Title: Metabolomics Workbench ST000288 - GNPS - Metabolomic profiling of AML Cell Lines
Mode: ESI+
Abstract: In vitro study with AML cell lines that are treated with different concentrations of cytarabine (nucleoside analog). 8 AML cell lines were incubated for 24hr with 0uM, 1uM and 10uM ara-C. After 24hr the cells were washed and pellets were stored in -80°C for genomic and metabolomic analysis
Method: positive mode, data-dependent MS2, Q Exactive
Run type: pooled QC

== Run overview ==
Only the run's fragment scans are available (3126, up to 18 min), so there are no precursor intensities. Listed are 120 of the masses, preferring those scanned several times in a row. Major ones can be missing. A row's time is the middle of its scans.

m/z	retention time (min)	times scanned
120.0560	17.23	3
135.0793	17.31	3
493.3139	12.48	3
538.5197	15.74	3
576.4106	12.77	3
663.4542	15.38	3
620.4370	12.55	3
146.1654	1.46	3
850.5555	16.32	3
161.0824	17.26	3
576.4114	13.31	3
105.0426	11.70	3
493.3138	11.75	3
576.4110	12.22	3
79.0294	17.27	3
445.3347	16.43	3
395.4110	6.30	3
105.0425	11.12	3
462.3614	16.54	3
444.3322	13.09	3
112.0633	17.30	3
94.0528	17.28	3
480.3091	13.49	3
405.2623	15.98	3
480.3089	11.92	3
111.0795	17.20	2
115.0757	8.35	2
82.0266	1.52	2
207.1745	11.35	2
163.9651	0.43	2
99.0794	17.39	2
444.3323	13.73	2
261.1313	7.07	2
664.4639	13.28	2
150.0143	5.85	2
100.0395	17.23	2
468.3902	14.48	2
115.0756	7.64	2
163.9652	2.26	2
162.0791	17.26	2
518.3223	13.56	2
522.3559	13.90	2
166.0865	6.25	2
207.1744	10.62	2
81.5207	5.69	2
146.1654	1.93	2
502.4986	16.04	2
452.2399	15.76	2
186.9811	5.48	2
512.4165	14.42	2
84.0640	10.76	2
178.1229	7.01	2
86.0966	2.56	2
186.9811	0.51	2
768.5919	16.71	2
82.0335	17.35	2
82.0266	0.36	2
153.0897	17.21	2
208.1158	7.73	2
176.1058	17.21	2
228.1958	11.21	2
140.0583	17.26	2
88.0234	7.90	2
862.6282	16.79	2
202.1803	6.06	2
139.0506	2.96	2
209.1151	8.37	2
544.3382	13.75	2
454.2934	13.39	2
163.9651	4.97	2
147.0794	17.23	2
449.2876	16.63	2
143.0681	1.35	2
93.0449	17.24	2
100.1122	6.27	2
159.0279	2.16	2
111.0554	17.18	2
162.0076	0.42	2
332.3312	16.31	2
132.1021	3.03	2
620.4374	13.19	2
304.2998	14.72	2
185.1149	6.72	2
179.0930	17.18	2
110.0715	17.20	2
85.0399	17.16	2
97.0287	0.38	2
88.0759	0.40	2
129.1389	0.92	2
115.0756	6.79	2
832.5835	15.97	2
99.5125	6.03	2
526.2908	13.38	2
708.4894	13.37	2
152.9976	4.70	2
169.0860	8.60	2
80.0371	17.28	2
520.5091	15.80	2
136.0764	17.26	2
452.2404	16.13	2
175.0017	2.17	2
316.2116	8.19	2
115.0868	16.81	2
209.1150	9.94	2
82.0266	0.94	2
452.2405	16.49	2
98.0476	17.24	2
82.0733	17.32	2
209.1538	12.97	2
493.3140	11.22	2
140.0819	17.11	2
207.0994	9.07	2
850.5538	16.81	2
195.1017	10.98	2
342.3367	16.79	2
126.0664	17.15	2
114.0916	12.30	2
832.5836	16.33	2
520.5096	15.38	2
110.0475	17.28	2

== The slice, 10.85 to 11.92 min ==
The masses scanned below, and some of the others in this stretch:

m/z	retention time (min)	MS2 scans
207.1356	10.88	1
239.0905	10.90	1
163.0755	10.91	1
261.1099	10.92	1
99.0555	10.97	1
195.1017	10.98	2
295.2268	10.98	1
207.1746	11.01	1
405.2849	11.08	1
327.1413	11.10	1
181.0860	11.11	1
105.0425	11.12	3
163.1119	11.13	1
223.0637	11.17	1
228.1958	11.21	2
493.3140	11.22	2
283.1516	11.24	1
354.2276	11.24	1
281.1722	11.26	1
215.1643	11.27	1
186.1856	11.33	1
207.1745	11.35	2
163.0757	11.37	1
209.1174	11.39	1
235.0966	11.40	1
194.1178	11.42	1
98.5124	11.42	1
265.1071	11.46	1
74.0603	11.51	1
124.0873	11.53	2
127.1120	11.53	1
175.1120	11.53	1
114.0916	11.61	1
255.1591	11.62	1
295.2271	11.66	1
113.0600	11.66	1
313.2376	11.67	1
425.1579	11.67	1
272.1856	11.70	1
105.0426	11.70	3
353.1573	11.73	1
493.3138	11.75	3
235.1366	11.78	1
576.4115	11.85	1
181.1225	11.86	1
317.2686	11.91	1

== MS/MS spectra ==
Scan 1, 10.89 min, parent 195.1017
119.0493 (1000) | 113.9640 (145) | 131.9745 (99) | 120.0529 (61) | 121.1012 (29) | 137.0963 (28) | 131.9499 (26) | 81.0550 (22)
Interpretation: Composition C11H15O3+; not identified further. Estimated probability 0.91.
Fragment ions: 119.0493: C8H7O+ (loss of C3H8O2)

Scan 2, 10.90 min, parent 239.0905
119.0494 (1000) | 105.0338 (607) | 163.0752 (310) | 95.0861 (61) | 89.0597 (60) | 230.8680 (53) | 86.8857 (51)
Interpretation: No formula scored well. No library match.

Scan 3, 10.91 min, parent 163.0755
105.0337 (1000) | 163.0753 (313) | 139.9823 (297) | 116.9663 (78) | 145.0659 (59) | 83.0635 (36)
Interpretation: Composition C10H11O2+; not identified further. Estimated probability 1.00.
Ranked candidates for C10H10O2 [M+H]+: Allyl benzoate, C=CCOC(=O)c1ccccc1: 0.48; Benzoylacetone, CC(=O)CC(=O)c1ccccc1: 0.17; something else: 0.35
Fragment ions: 105.0337: C7H5O+ (loss of C3H6O); 145.0659: C10H9O+ (loss of H2O); 163.0753: C10H11O2+ precursor

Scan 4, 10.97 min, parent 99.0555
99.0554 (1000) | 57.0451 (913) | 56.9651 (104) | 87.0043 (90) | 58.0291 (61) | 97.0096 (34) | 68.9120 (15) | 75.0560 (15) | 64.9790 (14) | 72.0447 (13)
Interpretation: Ion C4H7N2O+, likely [M+H]+ of C4H6N2O; structure open. Estimated probability 0.95.
Ranked candidates for C4H6N2O [M+H]+: 3,5-dimethyl-1,2,4-oxadiazole, Cc1noc(C)n1: 0.11; something else: 0.89
Fragment ions: 57.0451: C2H5N2+ (loss of C2H2O); 58.0291: C2H4NO+ (loss of C2H3N); 99.0554: C4H7N2O+ precursor

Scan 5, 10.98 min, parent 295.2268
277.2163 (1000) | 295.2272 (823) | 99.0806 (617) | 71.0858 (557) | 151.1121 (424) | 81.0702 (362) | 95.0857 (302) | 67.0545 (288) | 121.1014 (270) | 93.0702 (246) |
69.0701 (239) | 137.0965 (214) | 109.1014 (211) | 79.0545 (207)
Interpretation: Composition C18H31O3+; not identified further. Estimated probability 1.00.
Fragment ions: 67.0545: C5H7+; 69.0701: C5H9+; 71.0858: C5H11+; 79.0545: C6H7+; 81.0702: C6H9+; 93.0702: C7H9+; 95.0857: C7H11+; 99.0806: C6H11O+; 109.1014: C8H13+; 121.1014: C9H13+; 137.0965: C9H13O+; 151.1121: C10H15O+; 277.2163: C18H29O2+ (loss of H2O); 295.2272: C18H31O3+ precursor

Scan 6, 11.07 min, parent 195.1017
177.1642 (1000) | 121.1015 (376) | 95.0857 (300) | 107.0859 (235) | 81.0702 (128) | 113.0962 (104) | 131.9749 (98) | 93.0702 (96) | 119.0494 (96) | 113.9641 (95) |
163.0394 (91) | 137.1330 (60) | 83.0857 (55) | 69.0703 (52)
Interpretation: Ion C11H15O3+, likely [M+H]+ of C11H14O3; structure open. Estimated probability 0.91.
Fragment ions: 69.0703: C5H9+; 81.0702: C6H9+; 83.0857: C6H11+; 93.0702: C7H9+; 95.0857: C7H11+; 107.0859: C8H11+ (loss of C3H4O3); 113.0962: C7H13O+ (loss of C4H2O2); 119.0494: C8H7O+ (loss of C3H8O2); 121.1015: C9H13+ (loss of C2H2O3)

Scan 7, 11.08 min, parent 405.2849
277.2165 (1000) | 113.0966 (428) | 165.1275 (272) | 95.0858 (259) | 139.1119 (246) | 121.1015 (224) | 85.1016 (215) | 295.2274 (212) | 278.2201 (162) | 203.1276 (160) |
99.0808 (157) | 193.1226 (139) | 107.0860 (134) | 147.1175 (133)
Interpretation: A weak lead: MG 18:1;O3, C21H40O7, [M+H]+. Estimated probability 0.52.
Fragment ions: 85.1016: C6H13+; 95.0858: C7H11+; 99.0808: C6H11O+; 107.0860: C8H11+; 113.0966: C7H13O+; 121.1015: C9H13+; 139.1119: C9H15O+; 147.1175: C11H15+; 165.1275: C11H17O+; 193.1226: C12H17O2+; 203.1276: C10H19O4+; 277.2165: C18H29O2+; 295.2274: C18H31O3+

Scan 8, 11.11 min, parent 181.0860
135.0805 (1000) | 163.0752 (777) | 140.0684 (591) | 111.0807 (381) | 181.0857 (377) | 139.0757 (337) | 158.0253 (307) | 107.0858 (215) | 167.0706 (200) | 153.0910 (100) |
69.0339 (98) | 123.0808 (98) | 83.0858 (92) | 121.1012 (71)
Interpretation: Ion C10H13O3+, likely [M+H]+ of C10H12O3; structure open. Estimated probability 0.84.
Fragment ions: 69.0339: C4H5O+; 83.0858: C6H11+ (loss of C4H2O3); 107.0858: C8H11+ (loss of C2H2O3); 111.0807: C7H11O+ (loss of C3H2O2); 123.0808: C8H11O+ (loss of C2H2O2); 135.0805: C9H11O+ (loss of CH2O2); 139.0757: C8H11O2+ (loss of C2H2O); 153.0910: C9H13O2+ (loss of CO); 163.0752: C10H11O2+ (loss of H2O); 167.0706: C9H11O3+ (loss of CH2); 181.0857: C10H13O3+ precursor

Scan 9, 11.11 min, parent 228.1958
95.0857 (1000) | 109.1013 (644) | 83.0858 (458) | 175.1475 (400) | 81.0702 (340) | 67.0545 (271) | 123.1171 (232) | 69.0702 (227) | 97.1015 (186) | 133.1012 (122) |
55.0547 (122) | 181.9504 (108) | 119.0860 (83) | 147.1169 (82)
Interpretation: Composition C13H26NO2+; not identified further. Estimated probability 1.00.
Fragment ions: 55.0547: C4H7+; 67.0545: C5H7+; 69.0702: C5H9+; 81.0702: C6H9+; 83.0858: C6H11+; 95.0857: C7H11+; 97.1015: C7H13+; 109.1013: C8H13+; 119.0860: C9H11+; 123.1171: C9H15+; 133.1012: C10H13+; 147.1169: C11H15+

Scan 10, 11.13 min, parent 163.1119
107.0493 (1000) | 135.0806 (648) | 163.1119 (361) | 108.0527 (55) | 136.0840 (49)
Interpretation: Composition C11H15O+; not identified further. Estimated probability 1.00.
Ranked candidates for C11H16O2 [M+H-H2O]+: 1-(4-ethoxyphenyl)propan-1-ol, CCOc1ccc(C(O)CC)cc1: 0.18; something else: 0.82
Fragment ions: 107.0493: C7H7O+ (loss of C4H8); 135.0806: C9H11O+ (loss of C2H4); 163.1119: C11H15O+ precursor

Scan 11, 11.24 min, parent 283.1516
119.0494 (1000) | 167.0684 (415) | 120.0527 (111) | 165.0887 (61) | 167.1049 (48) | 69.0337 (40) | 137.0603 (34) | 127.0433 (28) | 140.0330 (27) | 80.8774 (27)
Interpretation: Tentative composition C13H24NaO5+. This ion alone may not settle the call. Estimated probability 0.66.
Fragment ions: 69.0337: C4H5O+; 119.0494: C8H7O+; 165.0887: C8H14NaO2+; 167.0684: C7H12NaO3+; 167.1049: C8H16NaO2+

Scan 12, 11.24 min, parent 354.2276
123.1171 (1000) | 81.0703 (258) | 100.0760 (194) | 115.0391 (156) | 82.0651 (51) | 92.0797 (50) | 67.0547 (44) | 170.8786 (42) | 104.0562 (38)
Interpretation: Tentative composition C19H32NO5+. Estimated probability 0.84.
Fragment ions: 67.0547: C5H7+; 81.0703: C6H9+; 82.0651: C5H8N+; 100.0760: C5H10NO+; 115.0391: C5H7O3+; 123.1171: C9H15+

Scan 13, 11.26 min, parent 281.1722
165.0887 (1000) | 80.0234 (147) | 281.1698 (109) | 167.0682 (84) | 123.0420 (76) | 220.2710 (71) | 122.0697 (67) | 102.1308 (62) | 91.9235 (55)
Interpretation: Tentative composition C14H26NaO4+. Estimated probability 0.53.
Fragment ions: 123.0420: C5H8NaO2+; 165.0887: C8H14NaO2+; 167.0682: C7H12NaO3+; 281.1698: C14H26NaO4+ precursor

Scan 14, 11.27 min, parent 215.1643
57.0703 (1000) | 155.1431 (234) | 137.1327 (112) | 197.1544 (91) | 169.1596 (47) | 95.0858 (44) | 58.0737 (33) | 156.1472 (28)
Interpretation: Ion C12H23O3+, likely [M+H]+ of C12H22O3; structure open. Estimated probability 0.88.
Fragment ions: 57.0703: C4H9+; 95.0858: C7H11+; 137.1327: C10H17+ (loss of C2H6O3); 155.1431: C10H19O+ (loss of C2H4O2); 169.1596: C11H21O+ (loss of CH2O2); 197.1544: C12H21O2+ (loss of H2O)

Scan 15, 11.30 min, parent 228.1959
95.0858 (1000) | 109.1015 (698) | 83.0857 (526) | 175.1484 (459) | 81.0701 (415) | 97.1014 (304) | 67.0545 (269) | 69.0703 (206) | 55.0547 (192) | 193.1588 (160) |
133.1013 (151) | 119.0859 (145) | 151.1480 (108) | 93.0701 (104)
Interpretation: Composition C13H26NO2+; not identified further. Estimated probability 1.00. Likely class: Fatty Acyls.
Fragment ions: 55.0547: C4H7+; 67.0545: C5H7+; 69.0703: C5H9+; 81.0701: C6H9+; 83.0857: C6H11+; 93.0701: C7H9+; 95.0858: C7H11+; 97.1014: C7H13+; 109.1015: C8H13+; 119.0859: C9H11+; 133.1013: C10H13+; 151.1480: C11H19+ (loss of C2H7NO2); 175.1484: C13H19+ (loss of 2 H2O + NH3); 193.1588: C13H21O+ (loss of H2O + NH3)

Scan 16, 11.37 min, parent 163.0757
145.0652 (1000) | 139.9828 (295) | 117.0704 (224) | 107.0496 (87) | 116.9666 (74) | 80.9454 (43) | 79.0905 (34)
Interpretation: Ion C10H11O2+, likely [M+H]+ of C10H10O2; structure open. Estimated probability 0.94.
Fragment ions: 107.0496: C7H7O+ (loss of C3H4O); 117.0704: C9H9+ (loss of CH2O2); 145.0652: C10H9O+ (loss of H2O)

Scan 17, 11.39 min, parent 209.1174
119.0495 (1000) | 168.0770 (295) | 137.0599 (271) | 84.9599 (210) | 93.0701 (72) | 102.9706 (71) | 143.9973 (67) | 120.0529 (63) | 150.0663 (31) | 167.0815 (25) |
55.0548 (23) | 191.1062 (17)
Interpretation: Ion C12H17O3+, likely [M+H]+ of C12H16O3; structure open. Estimated probability 0.99.
Fragment ions: 93.0701: C7H9+; 119.0495: C8H7O+ (loss of C4H10O2); 137.0599: C8H9O2+ (loss of C4H8O)

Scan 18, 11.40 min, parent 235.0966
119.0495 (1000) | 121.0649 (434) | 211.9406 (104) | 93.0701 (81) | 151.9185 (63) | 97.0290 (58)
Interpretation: Composition C13H15O4+; not identified further. Estimated probability 0.95.
Fragment ions: 93.0701: C7H9+; 97.0290: C5H5O2+; 119.0495: C8H7O+; 121.0649: C8H9O+

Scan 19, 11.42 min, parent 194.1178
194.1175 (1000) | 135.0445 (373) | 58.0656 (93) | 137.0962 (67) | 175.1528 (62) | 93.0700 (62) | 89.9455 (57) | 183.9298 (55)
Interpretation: Ion C11H16NO2+, likely [M+H]+ of C11H15NO2; structure open. Estimated probability 0.95.
Ranked candidates for C11H15NO2 [M+H]+: 1,3-Benzodioxolylbutanamine, CCC(N)Cc1ccc2c(c1)OCO2: 0.11; CCC(N)Cc1ccc2cc1OCO2: 0.05; CNC(C)Cc1cccc(C(=O)O)c1 (in silico): 0.04; something else: 0.80
Fragment ions: 58.0656: C3H8N+; 93.0700: C7H9+; 135.0445: C8H7O2+ (loss of C3H9N); 137.0962: C9H13O+ (loss of C2H3NO); 194.1175: C11H16NO2+ precursor

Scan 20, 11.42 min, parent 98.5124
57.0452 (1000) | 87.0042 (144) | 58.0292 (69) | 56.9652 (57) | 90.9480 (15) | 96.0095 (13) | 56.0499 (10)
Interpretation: No formula scored well. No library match.

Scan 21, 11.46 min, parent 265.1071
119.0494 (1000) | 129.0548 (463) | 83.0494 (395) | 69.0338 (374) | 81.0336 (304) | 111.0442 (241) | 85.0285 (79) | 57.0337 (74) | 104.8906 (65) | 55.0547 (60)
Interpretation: Composition C14H17O5+; not identified further. Estimated probability 1.00. Likely class: Benzene and substituted derivatives.
Fragment ions: 55.0547: C4H7+; 57.0337: C3H5O+; 69.0338: C4H5O+; 81.0336: C5H5O+; 83.0494: C5H7O+; 85.0285: C4H5O2+; 111.0442: C6H7O2+; 119.0494: C8H7O+; 129.0548: C6H9O3+

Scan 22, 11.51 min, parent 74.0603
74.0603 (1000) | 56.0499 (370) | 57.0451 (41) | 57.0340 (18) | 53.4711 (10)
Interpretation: Ion C3H8NO+, likely [M+H]+ of C3H7NO; structure open. This scan alone may not settle the call. Estimated probability 0.89.
Ranked candidates for C3H7NO [M+H]+: Aminoacetone, CC(=O)CN: 0.37; Acetone oxime, CC(C)=NO: 0.06; N-Methylacetamide, CNC(C)=O: 0.03; 3-Aminopropanal, NCCC=O: 0.03; something else: 0.51
Fragment ions: 56.0499: C3H6N+ (loss of H2O); 57.0340: C3H5O+ (loss of NH3); 74.0603: C3H8NO+ precursor

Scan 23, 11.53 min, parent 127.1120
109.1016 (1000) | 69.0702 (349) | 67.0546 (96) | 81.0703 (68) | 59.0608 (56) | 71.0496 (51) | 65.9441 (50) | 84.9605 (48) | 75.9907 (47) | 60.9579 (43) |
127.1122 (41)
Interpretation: Composition C8H15O+; not identified further. Estimated probability 1.00.
Ranked candidates for C8H14O [M+H]+: sulcatone, CC(=O)CCC=C(C)C: 0.16; 5-Octen-2-one, CCC=CCCC(C)=O: 0.05; 5-Methyl-5-hepten-2-one, CC=C(C)CCC(C)=O: 0.05; something else: 0.74
Fragment ions: 67.0546: C5H7+ (loss of C3H8O); 69.0702: C5H9+ (loss of C3H6O); 71.0496: C4H7O+ (loss of C4H8); 81.0703: C6H9+ (loss of C2H6O); 109.1016: C8H13+ (loss of H2O); 127.1122: C8H15O+ precursor

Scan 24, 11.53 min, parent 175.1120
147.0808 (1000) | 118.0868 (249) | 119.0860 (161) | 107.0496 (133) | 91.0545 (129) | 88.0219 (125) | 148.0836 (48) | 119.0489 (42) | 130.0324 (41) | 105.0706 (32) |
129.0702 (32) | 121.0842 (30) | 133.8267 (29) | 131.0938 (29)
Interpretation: Composition C12H15O+; not identified further. Estimated probability 0.99.
Fragment ions: 91.0545: C7H7+ (loss of C5H8O); 107.0496: C7H7O+ (loss of C5H8); 119.0489: C8H7O+ (loss of C4H8); 119.0860: C9H11+ (loss of C3H4O); 147.0808: C10H11O+ (loss of C2H4)

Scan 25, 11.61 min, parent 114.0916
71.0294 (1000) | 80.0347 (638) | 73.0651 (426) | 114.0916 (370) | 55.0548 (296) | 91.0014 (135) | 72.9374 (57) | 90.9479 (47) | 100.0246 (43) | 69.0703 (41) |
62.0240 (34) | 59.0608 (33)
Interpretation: Tentative composition C6H12NO+. This spectrum alone may not be enough to confirm it. Much of the strong signal is not assigned to this ion.

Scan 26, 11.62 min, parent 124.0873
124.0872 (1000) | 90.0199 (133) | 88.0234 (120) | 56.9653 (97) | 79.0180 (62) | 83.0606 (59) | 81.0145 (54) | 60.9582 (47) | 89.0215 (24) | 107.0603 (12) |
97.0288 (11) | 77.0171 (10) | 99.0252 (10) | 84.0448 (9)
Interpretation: Tentative composition C6H10N3+. This scan alone may not settle the call.

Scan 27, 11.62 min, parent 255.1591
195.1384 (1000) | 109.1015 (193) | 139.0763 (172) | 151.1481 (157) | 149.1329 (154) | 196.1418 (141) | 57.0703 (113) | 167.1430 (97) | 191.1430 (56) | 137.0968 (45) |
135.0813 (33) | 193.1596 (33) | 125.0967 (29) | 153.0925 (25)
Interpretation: Ion C14H23O4+, likely [M+H]+ of C14H22O4; structure open. Estimated probability 0.90.
Fragment ions: 57.0703: C4H9+; 109.1015: C8H13+; 137.0968: C9H13O+; 139.0763: C8H11O2+; 149.1329: C11H17+; 151.1481: C11H19+; 167.1430: C11H19O+ (loss of C3H4O3); 191.1430: C13H19O+ (loss of CH2O2 + H2O); 195.1384: C12H19O2+ (loss of C2H4O2)

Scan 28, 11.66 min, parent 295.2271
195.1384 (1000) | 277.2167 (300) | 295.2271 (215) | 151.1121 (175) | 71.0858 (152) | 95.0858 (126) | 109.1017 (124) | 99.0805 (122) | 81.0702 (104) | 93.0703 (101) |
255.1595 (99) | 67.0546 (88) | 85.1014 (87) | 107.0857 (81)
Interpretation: Composition C18H31O3+; not identified further. Estimated probability 1.00.
Fragment ions: 67.0546: C5H7+; 71.0858: C5H11+; 81.0702: C6H9+; 85.1014: C6H13+; 93.0703: C7H9+; 95.0858: C7H11+; 99.0805: C6H11O+; 107.0857: C8H11+; 109.1017: C8H13+; 151.1121: C10H15O+; 195.1384: C12H19O2+; 277.2167: C18H29O2+ (loss of H2O); 295.2271: C18H31O3+ precursor

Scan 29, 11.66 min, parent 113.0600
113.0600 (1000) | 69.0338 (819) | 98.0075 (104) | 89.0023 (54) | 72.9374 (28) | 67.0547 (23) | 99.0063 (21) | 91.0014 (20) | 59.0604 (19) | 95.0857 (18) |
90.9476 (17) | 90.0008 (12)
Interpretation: Composition C6H9O2+; not identified further. Estimated probability 0.96.
Ranked candidates for C6H10O3 [M+H-H2O]+: (Hydroxyethyl)methacrylate, C=C(C)C(=O)OCCO: 0.23; something else: 0.77
Fragment ions: 69.0338: C4H5O+ (loss of C2H4O); 113.0600: C6H9O2+ precursor

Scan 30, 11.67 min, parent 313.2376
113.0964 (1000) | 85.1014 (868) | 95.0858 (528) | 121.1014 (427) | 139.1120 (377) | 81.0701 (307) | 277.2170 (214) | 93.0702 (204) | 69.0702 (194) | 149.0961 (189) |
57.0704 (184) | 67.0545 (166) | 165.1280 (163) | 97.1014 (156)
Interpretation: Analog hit: FA 18:1;O2 | [M+H-H2O]+ | delta +15.9949 | +O. That gives C18H33O4+. Suggests an extra oxygen (hydroxylated or oxidized form). Treat the relationship as a lead only.
Fragment ions: 57.0704: C4H9+; 67.0545: C5H7+; 69.0702: C5H9+; 81.0701: C6H9+; 85.1014: C6H13+; 93.0702: C7H9+; 95.0858: C7H11+; 97.1014: C7H13+; 113.0964: C7H13O+; 121.1014: C9H13+; 139.1120: C9H15O+; 149.0961: C10H13O+; 165.1280: C11H17O+; 277.2170: C18H29O2+ (loss of 2 H2O)

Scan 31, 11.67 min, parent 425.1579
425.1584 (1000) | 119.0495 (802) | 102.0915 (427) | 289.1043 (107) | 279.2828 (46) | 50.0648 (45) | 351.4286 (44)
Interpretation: Tentative composition C22H26NaO7+. Estimated probability 0.72.
Fragment ions: 119.0495: C8H7O+; 289.1043: C14H18NaO5+; 425.1584: C22H26NaO7+ precursor

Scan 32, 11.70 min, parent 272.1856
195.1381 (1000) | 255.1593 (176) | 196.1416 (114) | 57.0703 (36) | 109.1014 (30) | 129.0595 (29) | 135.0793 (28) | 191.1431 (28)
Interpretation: Elutes with scan 27, and the two masses fit one molecule, C14H22O4, as [M+H]+ there and [M+NH4]+ here. So this ion is probably C14H26NO4+.
Fragment ions: 195.1381: C12H19O2+ (loss of C2H7NO2); 255.1593: C14H23O4+ (loss of NH3)

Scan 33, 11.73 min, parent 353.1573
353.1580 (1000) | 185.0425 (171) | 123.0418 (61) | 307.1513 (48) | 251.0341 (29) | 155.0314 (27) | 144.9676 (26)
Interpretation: Composition C16H26NaO7+; not identified further. Estimated probability 0.94.
Fragment ions: 123.0418: C5H8NaO2+; 155.0314: C5H8NaO4+; 185.0425: C6H10NaO5+; 307.1513: C15H24NaO5+ (loss of CH2O2); 353.1580: C16H26NaO7+ precursor

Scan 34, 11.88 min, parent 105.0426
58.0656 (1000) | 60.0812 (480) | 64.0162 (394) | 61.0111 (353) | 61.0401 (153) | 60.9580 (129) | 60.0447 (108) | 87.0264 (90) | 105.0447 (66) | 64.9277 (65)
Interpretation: No formula scored well. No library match.

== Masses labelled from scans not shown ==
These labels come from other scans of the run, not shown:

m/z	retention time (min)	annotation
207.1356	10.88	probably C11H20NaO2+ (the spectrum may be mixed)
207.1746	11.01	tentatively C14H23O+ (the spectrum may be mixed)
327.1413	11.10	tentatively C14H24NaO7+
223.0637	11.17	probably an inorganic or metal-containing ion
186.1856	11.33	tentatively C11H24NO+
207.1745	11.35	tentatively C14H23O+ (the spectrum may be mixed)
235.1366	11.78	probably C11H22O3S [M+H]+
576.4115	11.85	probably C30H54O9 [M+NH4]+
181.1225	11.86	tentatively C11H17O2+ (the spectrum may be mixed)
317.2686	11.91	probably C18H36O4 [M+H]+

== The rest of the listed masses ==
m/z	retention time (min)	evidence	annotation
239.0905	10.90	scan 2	unknown
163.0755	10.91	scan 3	C10H11O2+
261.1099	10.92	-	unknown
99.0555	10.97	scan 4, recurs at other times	probably C4H6N2O [M+H]+ (perhaps background, or a peak's tail)
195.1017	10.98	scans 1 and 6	probably C11H14O3 [M+H]+
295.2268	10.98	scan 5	C18H31O3+
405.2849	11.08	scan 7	tentatively MG 18:1;O3, C21H40O7 [M+H]+
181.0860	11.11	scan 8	probably C10H12O3 [M+H]+
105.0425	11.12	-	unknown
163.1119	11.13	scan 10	C11H15O+
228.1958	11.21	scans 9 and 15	C13H26NO2+
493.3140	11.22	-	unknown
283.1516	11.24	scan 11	tentatively C13H24NaO5+
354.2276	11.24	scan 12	tentatively C19H32NO5+
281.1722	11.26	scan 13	tentatively C14H26NaO4+
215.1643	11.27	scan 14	probably C12H22O3 [M+H]+
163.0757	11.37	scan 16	probably C10H10O2 [M+H]+
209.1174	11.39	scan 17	probably C12H16O3 [M+H]+
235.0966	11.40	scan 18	C13H15O4+
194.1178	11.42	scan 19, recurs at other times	probably C11H15NO2 [M+H]+ (perhaps background, or a peak's tail)
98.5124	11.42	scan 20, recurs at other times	unknown (perhaps background, or a peak's tail)
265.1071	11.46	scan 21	C14H17O5+
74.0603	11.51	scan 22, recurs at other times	probably C3H7NO [M+H]+ (perhaps background, or a peak's tail)
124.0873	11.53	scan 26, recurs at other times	tentatively C6H10N3+ (perhaps background, or a peak's tail)
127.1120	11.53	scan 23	C8H15O+
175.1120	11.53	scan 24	C12H15O+
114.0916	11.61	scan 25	tentatively C6H12NO+ (the spectrum may be mixed)
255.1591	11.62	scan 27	probably C14H22O4 [M+H]+
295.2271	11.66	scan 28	C18H31O3+
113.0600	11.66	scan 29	C6H9O2+
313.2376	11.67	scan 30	C18H33O4+
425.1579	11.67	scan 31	tentatively C22H26NaO7+
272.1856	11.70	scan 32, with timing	probably [M+NH4]+ of the molecule that gives 255.1591 (C14H22O4)
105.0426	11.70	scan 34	unknown
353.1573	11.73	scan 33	C16H26NaO7+
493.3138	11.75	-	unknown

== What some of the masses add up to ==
- At 11.62 min, 2 masses probably come from one molecule, C14H22O4: 255.1591 [M+H]+ and 272.1856 [M+NH4]+.